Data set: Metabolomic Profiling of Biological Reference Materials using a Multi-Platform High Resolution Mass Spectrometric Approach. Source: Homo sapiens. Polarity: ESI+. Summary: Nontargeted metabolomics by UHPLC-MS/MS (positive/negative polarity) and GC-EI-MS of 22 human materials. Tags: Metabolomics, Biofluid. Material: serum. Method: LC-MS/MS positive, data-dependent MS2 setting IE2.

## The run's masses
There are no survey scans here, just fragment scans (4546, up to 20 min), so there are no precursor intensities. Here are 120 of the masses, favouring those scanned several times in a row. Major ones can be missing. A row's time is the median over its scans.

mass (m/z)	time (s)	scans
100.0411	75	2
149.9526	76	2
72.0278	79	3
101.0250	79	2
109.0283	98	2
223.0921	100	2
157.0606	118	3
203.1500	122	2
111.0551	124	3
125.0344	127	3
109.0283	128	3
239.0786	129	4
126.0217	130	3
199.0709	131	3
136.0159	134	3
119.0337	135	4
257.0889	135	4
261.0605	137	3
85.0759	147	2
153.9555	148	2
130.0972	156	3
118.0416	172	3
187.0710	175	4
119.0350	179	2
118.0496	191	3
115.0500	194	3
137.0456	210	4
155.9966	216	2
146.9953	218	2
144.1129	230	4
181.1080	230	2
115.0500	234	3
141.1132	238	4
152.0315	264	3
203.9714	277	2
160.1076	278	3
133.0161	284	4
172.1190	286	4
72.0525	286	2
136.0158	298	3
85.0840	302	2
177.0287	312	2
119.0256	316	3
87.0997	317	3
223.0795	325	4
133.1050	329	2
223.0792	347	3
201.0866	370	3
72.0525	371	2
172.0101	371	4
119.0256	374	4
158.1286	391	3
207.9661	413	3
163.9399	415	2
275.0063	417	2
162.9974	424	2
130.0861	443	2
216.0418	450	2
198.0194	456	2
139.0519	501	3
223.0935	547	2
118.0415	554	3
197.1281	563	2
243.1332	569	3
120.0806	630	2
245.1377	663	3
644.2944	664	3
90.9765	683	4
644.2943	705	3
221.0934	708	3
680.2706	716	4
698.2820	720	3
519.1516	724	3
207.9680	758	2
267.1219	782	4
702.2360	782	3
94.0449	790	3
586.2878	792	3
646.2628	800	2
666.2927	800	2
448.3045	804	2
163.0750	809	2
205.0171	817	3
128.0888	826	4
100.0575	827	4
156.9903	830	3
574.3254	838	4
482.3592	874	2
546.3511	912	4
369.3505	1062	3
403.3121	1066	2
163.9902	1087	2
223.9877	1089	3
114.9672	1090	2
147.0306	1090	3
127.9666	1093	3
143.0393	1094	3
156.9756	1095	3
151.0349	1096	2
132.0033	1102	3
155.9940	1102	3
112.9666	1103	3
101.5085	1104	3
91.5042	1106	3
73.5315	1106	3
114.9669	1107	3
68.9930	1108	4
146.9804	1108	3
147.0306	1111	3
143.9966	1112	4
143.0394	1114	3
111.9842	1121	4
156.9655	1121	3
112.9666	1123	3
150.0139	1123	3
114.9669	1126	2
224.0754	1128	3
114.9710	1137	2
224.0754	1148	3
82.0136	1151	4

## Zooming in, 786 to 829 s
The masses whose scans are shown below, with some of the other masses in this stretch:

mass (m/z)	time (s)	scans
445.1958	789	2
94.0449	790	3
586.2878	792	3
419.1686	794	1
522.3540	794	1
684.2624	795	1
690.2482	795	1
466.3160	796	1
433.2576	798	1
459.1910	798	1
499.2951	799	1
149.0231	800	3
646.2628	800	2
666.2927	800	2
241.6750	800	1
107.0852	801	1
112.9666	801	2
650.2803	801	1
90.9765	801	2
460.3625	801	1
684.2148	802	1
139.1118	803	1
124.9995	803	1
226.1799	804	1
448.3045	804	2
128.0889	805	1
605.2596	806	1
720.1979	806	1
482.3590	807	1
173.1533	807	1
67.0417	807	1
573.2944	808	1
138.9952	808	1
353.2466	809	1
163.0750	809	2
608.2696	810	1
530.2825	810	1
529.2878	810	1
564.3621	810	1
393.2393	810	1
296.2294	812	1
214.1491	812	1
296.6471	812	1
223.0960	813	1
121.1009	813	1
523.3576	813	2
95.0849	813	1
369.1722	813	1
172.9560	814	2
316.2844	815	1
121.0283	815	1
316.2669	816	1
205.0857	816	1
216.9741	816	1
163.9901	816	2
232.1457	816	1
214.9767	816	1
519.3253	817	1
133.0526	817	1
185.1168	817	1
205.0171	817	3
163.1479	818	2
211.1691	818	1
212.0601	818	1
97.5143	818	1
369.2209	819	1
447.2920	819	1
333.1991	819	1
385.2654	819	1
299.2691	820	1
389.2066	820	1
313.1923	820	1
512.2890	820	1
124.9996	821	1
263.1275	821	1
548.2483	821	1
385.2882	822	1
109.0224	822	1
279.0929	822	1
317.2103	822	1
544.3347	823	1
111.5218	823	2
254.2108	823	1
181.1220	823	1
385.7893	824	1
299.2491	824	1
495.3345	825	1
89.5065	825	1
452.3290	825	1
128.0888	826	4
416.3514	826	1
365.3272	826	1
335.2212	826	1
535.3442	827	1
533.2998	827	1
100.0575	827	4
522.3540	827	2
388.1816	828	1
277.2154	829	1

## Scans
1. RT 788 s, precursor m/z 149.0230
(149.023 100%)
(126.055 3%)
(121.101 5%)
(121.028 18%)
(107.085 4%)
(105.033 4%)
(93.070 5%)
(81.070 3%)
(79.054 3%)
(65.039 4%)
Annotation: The ion is C8H5O3+.

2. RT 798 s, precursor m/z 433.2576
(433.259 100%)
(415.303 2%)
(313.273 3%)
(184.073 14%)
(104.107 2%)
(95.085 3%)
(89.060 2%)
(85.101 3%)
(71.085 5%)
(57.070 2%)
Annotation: Low-mass fragments fit 104.107 C5H14NO+, 95.085 C7H11+, 89.060 C4H9O2+, 85.101 C6H13+, 71.085 C5H11+, 57.070 C4H9+. No confident formula. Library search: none.

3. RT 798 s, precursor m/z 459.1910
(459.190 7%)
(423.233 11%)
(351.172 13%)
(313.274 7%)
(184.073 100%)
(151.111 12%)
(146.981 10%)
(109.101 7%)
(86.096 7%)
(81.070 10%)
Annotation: Low-mass fragments fit 151.111 C10H15O+, 109.101 C8H13+, 86.096 C5H12N+, 81.070 C6H9+. No confident formula. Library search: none.

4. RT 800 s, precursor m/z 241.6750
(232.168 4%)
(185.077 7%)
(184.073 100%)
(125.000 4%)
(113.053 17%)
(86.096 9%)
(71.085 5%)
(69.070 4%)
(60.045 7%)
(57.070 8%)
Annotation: No confident formula. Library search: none.

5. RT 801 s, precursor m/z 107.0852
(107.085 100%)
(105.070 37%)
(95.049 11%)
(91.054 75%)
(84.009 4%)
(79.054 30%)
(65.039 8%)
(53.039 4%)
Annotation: The ion is C8H11+.
Assigned peaks: 53.039 C4H5+ loss of C4H6; 65.039 C5H5+ loss of C3H6; 79.054 C6H7+ loss of C2H4; 91.054 C7H7+ loss of CH4; 107.085 C8H11+ precursor

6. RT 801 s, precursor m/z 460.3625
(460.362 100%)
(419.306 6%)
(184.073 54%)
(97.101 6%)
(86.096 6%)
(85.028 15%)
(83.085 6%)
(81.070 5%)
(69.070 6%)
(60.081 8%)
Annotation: Low-mass fragments fit 97.101 C7H13+, 86.096 C5H12N+, 85.028 C4H5O2+, 83.085 C6H11+, 81.070 C6H9+, 69.070 C5H9+, 60.081 C3H10N+. No confident formula. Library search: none.

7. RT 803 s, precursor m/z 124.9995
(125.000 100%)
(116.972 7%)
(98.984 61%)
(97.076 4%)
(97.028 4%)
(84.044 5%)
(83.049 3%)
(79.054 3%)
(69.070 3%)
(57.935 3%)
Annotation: Likely inorganic or metal-containing ion.

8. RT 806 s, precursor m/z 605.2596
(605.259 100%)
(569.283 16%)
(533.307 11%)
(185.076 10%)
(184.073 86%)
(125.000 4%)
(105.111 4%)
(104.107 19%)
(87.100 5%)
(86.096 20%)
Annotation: Precursor loses HCl to 569.283. Low-mass fragments fit 104.107 C5H14NO+, 86.096 C5H12N+. No confident formula. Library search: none.

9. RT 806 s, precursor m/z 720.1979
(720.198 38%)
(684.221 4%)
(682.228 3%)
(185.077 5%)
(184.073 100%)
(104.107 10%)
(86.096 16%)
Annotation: Low-mass fragments fit 104.107 C5H14NO+, 86.096 C5H12N+. No confident formula. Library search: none.

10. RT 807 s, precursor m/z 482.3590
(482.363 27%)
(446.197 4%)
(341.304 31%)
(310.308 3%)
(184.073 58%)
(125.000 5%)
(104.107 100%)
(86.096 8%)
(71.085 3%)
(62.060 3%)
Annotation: Tentatively the lipid LPC O-16:0 (C24H52NO6P, [M+H]+).
Assigned peaks: 86.096 C5H12N+; 104.107 C5H14NO+; 125.000 C2H6O4P+; 184.073 C5H15NO4P+; 341.304 C21H41O3+; 482.363 C24H53NO6P+ precursor

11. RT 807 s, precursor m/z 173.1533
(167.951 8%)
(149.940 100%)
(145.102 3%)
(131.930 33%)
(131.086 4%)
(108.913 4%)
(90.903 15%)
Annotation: Tentative composition C10H21O2+. Another ion of the same compound would help confirm this. Much of the strong signal is not assigned to this ion.

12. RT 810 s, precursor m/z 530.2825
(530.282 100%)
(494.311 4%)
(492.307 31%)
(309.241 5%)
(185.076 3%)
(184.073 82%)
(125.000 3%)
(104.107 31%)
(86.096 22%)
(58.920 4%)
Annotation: Low-mass fragments fit 104.107 C5H14NO+, 86.096 C5H12N+. No confident formula. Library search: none.

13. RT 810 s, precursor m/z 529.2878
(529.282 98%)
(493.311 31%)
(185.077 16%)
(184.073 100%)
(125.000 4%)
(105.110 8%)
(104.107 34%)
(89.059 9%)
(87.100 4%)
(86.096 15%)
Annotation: Precursor loses HCl to 493.311. Low-mass fragments fit 104.107 C5H14NO+, 89.059 C4H9O2+, 86.096 C5H12N+. No confident formula. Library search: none.

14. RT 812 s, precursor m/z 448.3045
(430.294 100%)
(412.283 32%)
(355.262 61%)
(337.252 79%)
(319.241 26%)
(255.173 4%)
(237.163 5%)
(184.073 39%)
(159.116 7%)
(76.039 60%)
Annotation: Level 4: C26H42NO5+.
Assigned peaks: 76.039 C2H6NO2+; 159.116 C12H15+; 237.163 C18H21+; 255.173 C18H23O+; 319.241 C24H31+; 337.252 C24H33O+; 355.262 C24H35O2+ loss of C2H7NO3; 412.283 C26H38NO3+ loss of 2 H2O; 430.294 C26H40NO4+ loss of H2O

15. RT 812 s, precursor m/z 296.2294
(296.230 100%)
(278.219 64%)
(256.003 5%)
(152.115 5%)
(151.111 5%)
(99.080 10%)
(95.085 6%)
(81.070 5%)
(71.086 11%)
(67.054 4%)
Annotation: The ion is C18H31O3+. What was isolated is the M+1 isotope of that ion.

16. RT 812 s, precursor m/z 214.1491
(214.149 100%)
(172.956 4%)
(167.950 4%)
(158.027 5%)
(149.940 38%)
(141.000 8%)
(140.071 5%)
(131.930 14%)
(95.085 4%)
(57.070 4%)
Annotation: No confident formula. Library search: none.

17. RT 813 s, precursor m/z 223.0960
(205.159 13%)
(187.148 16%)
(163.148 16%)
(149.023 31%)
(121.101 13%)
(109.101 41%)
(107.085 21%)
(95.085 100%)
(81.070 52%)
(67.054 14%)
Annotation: Ion C12H15O4+, likely [M+H]+ of C12H14O4; structure open. Likely class: Benzene and substituted derivatives.
Assigned peaks: 67.054 C5H7+; 81.070 C6H9+; 95.085 C7H11+; 107.085 C8H11+; 109.101 C8H13+; 121.101 C9H13+; 149.023 C8H5O3+ loss of C4H10O

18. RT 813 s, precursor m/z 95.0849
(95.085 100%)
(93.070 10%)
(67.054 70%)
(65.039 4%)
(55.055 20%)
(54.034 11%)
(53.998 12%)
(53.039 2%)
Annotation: The ion is C7H11+.
Assigned peaks: 55.055 C4H7+ loss of C3H4; 65.039 C5H5+ loss of C2H6; 67.054 C5H7+ loss of C2H4; 95.085 C7H11+ precursor

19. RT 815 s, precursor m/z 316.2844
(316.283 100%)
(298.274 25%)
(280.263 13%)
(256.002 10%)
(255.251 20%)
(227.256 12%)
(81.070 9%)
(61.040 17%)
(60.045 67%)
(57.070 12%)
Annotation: The ion is C18H38NO3+.
Assigned peaks: 57.070 C4H9+; 60.045 C2H6NO+; 81.070 C6H9+; 280.263 C18H34NO+ loss of 2 H2O; 298.274 C18H36NO2+ loss of H2O; 316.283 C18H38NO3+ precursor

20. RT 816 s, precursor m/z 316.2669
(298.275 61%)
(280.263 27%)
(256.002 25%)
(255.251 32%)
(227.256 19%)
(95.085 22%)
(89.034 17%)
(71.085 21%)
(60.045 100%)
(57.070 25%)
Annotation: Tentative composition C17H35N2O3+. What was isolated is the M+1 isotope of that ion.

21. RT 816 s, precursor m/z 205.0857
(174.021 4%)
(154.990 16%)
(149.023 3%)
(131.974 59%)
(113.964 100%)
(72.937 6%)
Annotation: The ion is C12H13O3+. Another ion of the same compound would help confirm this. Much of the strong signal is not assigned to this ion.

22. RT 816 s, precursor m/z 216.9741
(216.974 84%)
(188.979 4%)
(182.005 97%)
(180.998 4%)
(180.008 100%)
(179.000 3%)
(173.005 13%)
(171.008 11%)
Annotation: Tentative composition C8H5Cl2N2O+. What was isolated is the M+2 isotope of that ion.

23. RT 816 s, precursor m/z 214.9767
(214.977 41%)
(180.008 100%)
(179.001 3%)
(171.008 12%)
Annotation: Ion C8H5Cl2N2O+, likely [M+H]+ of C8H4Cl2N2O; structure open.
Assigned peaks: 180.008 C8H5ClN2O+•; 214.977 C8H5Cl2N2O+ precursor
Structure candidates for C8H4Cl2N2O [M+H]+, most likely first: 6,8-dichloro-8H-quinazolin-4-one, O=C1N=CN=C2C1=CC(Cl)=CC2Cl (0.05); 6,8-dichloro-8H-1,7-naphthyridin-4-one, O=C1C=CN=C2C1=CC(Cl)=NC2Cl (0.04); 5,7-dichloro-4aH-quinazolin-4-one, O=C1N=CN=C2C=C(Cl)C=C(Cl)C12 (0.03); not listed (0.88)

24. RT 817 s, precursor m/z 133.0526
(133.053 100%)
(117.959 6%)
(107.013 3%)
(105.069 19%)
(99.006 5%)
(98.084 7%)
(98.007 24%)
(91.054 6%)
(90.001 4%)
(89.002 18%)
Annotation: Low-mass fragments fit 91.054 C7H7+. No confident formula. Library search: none.

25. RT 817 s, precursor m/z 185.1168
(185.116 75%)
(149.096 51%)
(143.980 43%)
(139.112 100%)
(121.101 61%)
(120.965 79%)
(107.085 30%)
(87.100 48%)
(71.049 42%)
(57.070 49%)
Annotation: The ion is C10H17O3+.
Assigned peaks: 57.070 C4H9+; 71.049 C4H7O+; 107.085 C8H11+ loss of C2H6O3; 121.101 C9H13+ loss of CH2O2 + H2O; 139.112 C9H15O+ loss of CH2O2; 149.096 C10H13O+ loss of 2 H2O; 185.116 C10H17O3+ precursor

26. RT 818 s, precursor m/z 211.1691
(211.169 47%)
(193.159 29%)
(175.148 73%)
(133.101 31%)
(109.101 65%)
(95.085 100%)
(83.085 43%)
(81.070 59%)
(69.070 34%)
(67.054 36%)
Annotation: Likely the lipid FA 13:1;O (C13H24O3, [M+H-H2O]+).
Assigned peaks: 67.054 C5H7+; 69.070 C5H9+; 81.070 C6H9+; 83.085 C6H11+; 95.085 C7H11+; 109.101 C8H13+; 133.101 C10H13+; 175.148 C13H19+ loss of 2 H2O; 193.159 C13H21O+ loss of H2O; 211.169 C13H23O2+ precursor

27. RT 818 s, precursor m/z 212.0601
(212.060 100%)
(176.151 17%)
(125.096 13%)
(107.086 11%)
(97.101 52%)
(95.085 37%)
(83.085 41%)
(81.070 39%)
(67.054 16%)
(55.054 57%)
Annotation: Low-mass fragments fit 107.086 C8H11+, 95.085 C7H11+, 83.085 C6H11+, 81.070 C6H9+, 67.054 C5H7+, 55.054 C4H7+. No confident formula. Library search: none.

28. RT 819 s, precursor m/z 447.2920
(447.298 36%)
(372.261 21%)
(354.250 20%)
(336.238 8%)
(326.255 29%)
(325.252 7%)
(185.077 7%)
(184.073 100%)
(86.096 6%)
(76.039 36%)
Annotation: Precursor loses C2H5NO2 to 372.261. Low-mass fragments fit 86.096 C5H12N+, 76.039 C2H6NO2+. No confident formula. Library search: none.

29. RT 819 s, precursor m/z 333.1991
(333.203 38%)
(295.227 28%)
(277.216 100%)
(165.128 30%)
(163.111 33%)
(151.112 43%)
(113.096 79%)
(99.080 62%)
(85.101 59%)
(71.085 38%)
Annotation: Low-mass fragments fit 165.128 C11H17O+, 163.111 C11H15O+, 151.112 C10H15O+, 113.096 C7H13O+, 99.080 C6H11O+, 85.101 C6H13+, 71.085 C5H11+. No confident formula. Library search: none.

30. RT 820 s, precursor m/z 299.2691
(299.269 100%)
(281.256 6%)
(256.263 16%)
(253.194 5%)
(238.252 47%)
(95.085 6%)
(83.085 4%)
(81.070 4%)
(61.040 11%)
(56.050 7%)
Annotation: The ion is C17H35N2O2+.
Assigned peaks: 56.050 C3H6N+; 81.070 C6H9+; 83.085 C6H11+; 95.085 C7H11+; 238.252 C16H32N+ loss of CH3NO2; 256.263 C16H34NO+ loss of HNCO; 299.269 C17H35N2O2+ precursor

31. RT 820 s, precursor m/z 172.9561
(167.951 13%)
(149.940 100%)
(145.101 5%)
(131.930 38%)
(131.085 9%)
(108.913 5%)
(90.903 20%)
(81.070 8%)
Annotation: Likely inorganic or metal-containing ion.

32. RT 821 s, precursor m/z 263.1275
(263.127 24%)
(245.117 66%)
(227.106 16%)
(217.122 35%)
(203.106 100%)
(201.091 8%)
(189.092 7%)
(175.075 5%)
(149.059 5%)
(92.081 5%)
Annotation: Ion C15H19O4+, likely [M+H]+ of C15H18O4; structure open.
Assigned peaks: 149.059 C9H9O2+; 175.075 C11H11O2+ loss of C4H8O2; 189.092 C12H13O2+ loss of C3H6O2; 201.091 C13H13O2+ loss of C2H6O2; 203.106 C13H15O2+ loss of C2H4O2; 217.122 C14H17O2+ loss of CH2O2; 227.106 C15H15O2+ loss of 2 H2O; 245.117 C15H17O3+ loss of H2O; 263.127 C15H19O4+ precursor
Structure candidates for C15H18O4 [M+H]+, most likely first: CC(=CCC1=CC(=O)C(C)=C(C)C1=O)CCC(=O)O (0.09); Cc1c(O)cc(C=CC2(C)CCC(=O)O2)c(O)c1C (0.08); not listed (0.83)

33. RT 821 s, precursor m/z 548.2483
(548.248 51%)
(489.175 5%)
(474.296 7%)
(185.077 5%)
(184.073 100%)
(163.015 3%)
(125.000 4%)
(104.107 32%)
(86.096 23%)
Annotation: Low-mass fragments fit 104.107 C5H14NO+, 86.096 C5H12N+. No confident formula. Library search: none.

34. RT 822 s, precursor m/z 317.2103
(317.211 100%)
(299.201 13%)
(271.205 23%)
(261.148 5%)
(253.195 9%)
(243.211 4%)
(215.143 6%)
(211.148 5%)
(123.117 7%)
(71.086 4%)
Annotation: The ion is C20H29O3+.
Assigned peaks: 71.086 C5H11+; 123.117 C9H15+; 211.148 C16H19+; 215.143 C15H19O+; 243.211 C18H27+ loss of C2H2O3; 253.195 C19H25+ loss of CH2O2 + H2O; 261.148 C16H21O3+ loss of C4H8; 271.205 C19H27O+ loss of CH2O2; 299.201 C20H27O2+ loss of H2O; 317.211 C20H29O3+ precursor

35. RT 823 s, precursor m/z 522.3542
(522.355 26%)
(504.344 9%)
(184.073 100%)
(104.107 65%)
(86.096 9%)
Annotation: Fragments are those of a lysophosphatidylcholine. Mass fits LPC 18:1, C26H52NO7P, as [M+H]+.
Assigned peaks: 86.096 C5H12N+; 104.107 C5H14NO+; 184.073 C5H15NO4P+; 504.344 C26H51NO6P+ loss of H2O; 522.355 C26H53NO7P+ precursor

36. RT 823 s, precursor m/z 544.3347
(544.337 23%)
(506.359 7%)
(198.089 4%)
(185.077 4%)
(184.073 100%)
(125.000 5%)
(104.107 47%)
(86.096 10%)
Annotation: Elutes with scan 35, and together they fit one molecule, C26H52NO7P, as [M+H]+ there and [M+Na]+ here. That would make the ion C26H52NNaO7P+.
Assigned peaks: 86.096 C5H12N+; 104.107 C5H14NO+; 544.337 C26H52NNaO7P+ precursor

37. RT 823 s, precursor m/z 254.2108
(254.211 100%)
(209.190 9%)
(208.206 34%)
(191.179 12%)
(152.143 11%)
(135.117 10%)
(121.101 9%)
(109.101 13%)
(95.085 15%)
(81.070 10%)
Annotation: The ion is C15H28NO2+.
Assigned peaks: 81.070 C6H9+; 95.085 C7H11+; 109.101 C8H13+; 121.101 C9H13+; 135.117 C10H15+; 152.143 C10H18N+; 191.179 C14H23+ loss of CH5NO2; 208.206 C14H26N+ loss of CH2O2; 209.190 C14H25O+ loss of CH3NO; 254.211 C15H28NO2+ precursor

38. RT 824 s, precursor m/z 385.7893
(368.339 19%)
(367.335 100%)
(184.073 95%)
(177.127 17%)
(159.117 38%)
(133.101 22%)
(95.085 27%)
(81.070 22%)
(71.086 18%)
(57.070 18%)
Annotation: Low-mass fragments fit 159.117 C12H15+, 133.101 C10H13+, 95.085 C7H11+, 81.070 C6H9+, 71.086 C5H11+, 57.070 C4H9+. No confident formula. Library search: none.

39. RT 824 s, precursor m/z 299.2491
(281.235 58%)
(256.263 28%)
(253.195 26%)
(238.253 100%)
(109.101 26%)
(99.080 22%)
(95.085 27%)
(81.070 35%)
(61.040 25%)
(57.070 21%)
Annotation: Low-mass fragments fit 109.101 C8H13+, 99.080 C6H11O+, 95.085 C7H11+, 81.070 C6H9+, 57.070 C4H9+. No confident formula. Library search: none.

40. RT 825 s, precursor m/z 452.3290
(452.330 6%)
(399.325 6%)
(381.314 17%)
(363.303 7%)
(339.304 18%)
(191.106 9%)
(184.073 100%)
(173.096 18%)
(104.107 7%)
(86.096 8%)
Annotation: Low-mass fragments fit 104.107 C5H14NO+, 86.096 C5H12N+. No confident formula. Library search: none.

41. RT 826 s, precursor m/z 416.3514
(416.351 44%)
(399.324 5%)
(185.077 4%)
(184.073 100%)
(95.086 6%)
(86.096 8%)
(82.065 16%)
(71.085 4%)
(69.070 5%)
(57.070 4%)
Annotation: Low-mass fragments fit 95.086 C7H11+, 86.096 C5H12N+, 82.065 C5H8N+, 69.070 C5H9+. No confident formula. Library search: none.

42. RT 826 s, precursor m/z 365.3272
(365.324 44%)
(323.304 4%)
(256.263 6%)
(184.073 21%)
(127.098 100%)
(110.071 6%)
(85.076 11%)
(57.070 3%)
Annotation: Low-mass fragments fit 127.098 C5H11N4+, 110.071 C5H8N3+, 85.076 C4H9N2+. Candidate ion formulas, none certain: C21H41N4O+, score 0.15. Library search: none.

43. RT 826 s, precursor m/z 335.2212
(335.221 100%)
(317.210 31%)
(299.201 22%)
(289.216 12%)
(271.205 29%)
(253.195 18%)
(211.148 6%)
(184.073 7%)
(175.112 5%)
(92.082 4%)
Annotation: Ion C20H31O4+, likely [M+H]+ of C20H30O4; structure open. Likely class: Prenol lipids.
Assigned peaks: 175.112 C12H15O+; 253.195 C19H25+; 271.205 C19H27O+ loss of CH2O2 + H2O; 289.216 C19H29O2+ loss of CH2O2; 299.201 C20H27O2+ loss of 2 H2O; 317.210 C20H29O3+ loss of H2O; 335.221 C20H31O4+ precursor
Structure candidates for C20H30O4 [M+H]+, most likely first: C=CC1(C)CC(O)C2(CCC3C(C)(C(=O)O)CCCC3(C)C2=O)C1 (0.09); 8alpha-8-Hydroxy-12-oxo-13-abieten-18-oic acid, CC(C)C1=CC2(O)CCC3C(C)(C(=O)O)CCCC3(C)C2CC1=O (0.07); not listed (0.84)

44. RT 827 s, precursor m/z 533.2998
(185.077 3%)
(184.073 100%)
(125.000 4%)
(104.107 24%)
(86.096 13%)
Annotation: Low-mass fragments fit 104.107 C5H14NO+, 86.096 C5H12N+. No confident formula. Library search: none.

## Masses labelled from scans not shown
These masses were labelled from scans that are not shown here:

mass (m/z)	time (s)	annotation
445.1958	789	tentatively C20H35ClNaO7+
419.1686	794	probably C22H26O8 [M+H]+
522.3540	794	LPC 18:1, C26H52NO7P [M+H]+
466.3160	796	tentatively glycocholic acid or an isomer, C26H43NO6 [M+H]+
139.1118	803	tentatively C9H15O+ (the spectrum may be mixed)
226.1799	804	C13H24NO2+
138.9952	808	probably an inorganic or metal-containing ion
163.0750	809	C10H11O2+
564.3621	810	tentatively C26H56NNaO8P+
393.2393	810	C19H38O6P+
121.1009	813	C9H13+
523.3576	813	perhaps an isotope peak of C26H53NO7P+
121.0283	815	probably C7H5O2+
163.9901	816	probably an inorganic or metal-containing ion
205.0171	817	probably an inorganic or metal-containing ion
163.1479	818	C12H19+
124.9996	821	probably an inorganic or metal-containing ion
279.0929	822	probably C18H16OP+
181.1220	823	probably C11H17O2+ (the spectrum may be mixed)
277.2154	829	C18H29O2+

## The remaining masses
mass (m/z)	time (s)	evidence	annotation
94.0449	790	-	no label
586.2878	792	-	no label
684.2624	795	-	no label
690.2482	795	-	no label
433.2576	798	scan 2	no label
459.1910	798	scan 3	no label
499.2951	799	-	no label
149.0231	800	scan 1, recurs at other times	probably C8H5O3+ (perhaps background, or a peak's tail)
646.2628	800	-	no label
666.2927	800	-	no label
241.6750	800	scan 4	no label
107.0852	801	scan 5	C8H11+
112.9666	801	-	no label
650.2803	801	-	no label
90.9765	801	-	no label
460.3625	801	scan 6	no label
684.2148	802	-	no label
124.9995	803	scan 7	probably an inorganic or metal-containing ion
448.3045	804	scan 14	C26H42NO5+
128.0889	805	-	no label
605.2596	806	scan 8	no label
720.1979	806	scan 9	no label
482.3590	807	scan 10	tentatively LPC O-16:0, C24H52NO6P [M+H]+
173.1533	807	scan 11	tentatively C10H21O2+ (the spectrum may be mixed)
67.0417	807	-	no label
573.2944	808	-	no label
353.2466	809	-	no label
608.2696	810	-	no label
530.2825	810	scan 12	no label
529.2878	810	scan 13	no label
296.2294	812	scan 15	perhaps an isotope peak of C18H31O3+
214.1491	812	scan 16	no label
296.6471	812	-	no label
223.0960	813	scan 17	probably C12H14O4 [M+H]+
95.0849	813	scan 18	C7H11+
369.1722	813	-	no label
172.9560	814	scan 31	probably an inorganic or metal-containing ion
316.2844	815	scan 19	C18H38NO3+
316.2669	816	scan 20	perhaps an isotope peak of C17H35N2O3+
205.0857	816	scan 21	probably C12H13O3+ (the spectrum may be mixed)
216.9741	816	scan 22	perhaps an isotope peak of C8H5Cl2N2O+
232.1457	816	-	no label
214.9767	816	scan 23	probably C8H4Cl2N2O [M+H]+
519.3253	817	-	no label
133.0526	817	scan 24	no label
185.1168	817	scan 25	C10H17O3+
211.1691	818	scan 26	likely FA 13:1;O, C13H24O3 [M+H-H2O]+
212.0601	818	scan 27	no label
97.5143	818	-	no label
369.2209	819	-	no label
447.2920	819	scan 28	no label
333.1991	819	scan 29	no label
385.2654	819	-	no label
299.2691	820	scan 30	C17H35N2O2+
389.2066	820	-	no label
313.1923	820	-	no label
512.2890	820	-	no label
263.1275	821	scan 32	probably C15H18O4 [M+H]+
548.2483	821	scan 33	no label
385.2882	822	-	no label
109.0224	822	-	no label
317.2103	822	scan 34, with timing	probably [M+H-H2O]+ of the molecule that gives 335.2212 (C20H30O4)
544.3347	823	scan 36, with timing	probably [M+Na]+ of the molecule that gives 522.3540 (LPC 18:1)
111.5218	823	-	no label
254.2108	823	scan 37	C15H28NO2+
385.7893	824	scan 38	no label
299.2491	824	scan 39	no label
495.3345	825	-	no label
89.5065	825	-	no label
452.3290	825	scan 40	no label
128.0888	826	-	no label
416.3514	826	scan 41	no label
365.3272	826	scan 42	no label
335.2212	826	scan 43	probably C20H30O4 [M+H]+
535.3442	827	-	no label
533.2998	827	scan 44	no label
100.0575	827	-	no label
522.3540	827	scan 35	LPC 18:1, C26H52NO7P [M+H]+
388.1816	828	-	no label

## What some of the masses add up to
- At 826 s, 2 masses probably come from one molecule, C20H30O4: 335.2212 [M+H]+ and 317.2103 [M+H-H2O]+.
- At 827 s, 2 masses probably come from one molecule, LPC 18:1 (C26H52NO7P): 522.3540 [M+H]+ and 544.3347 [M+Na]+.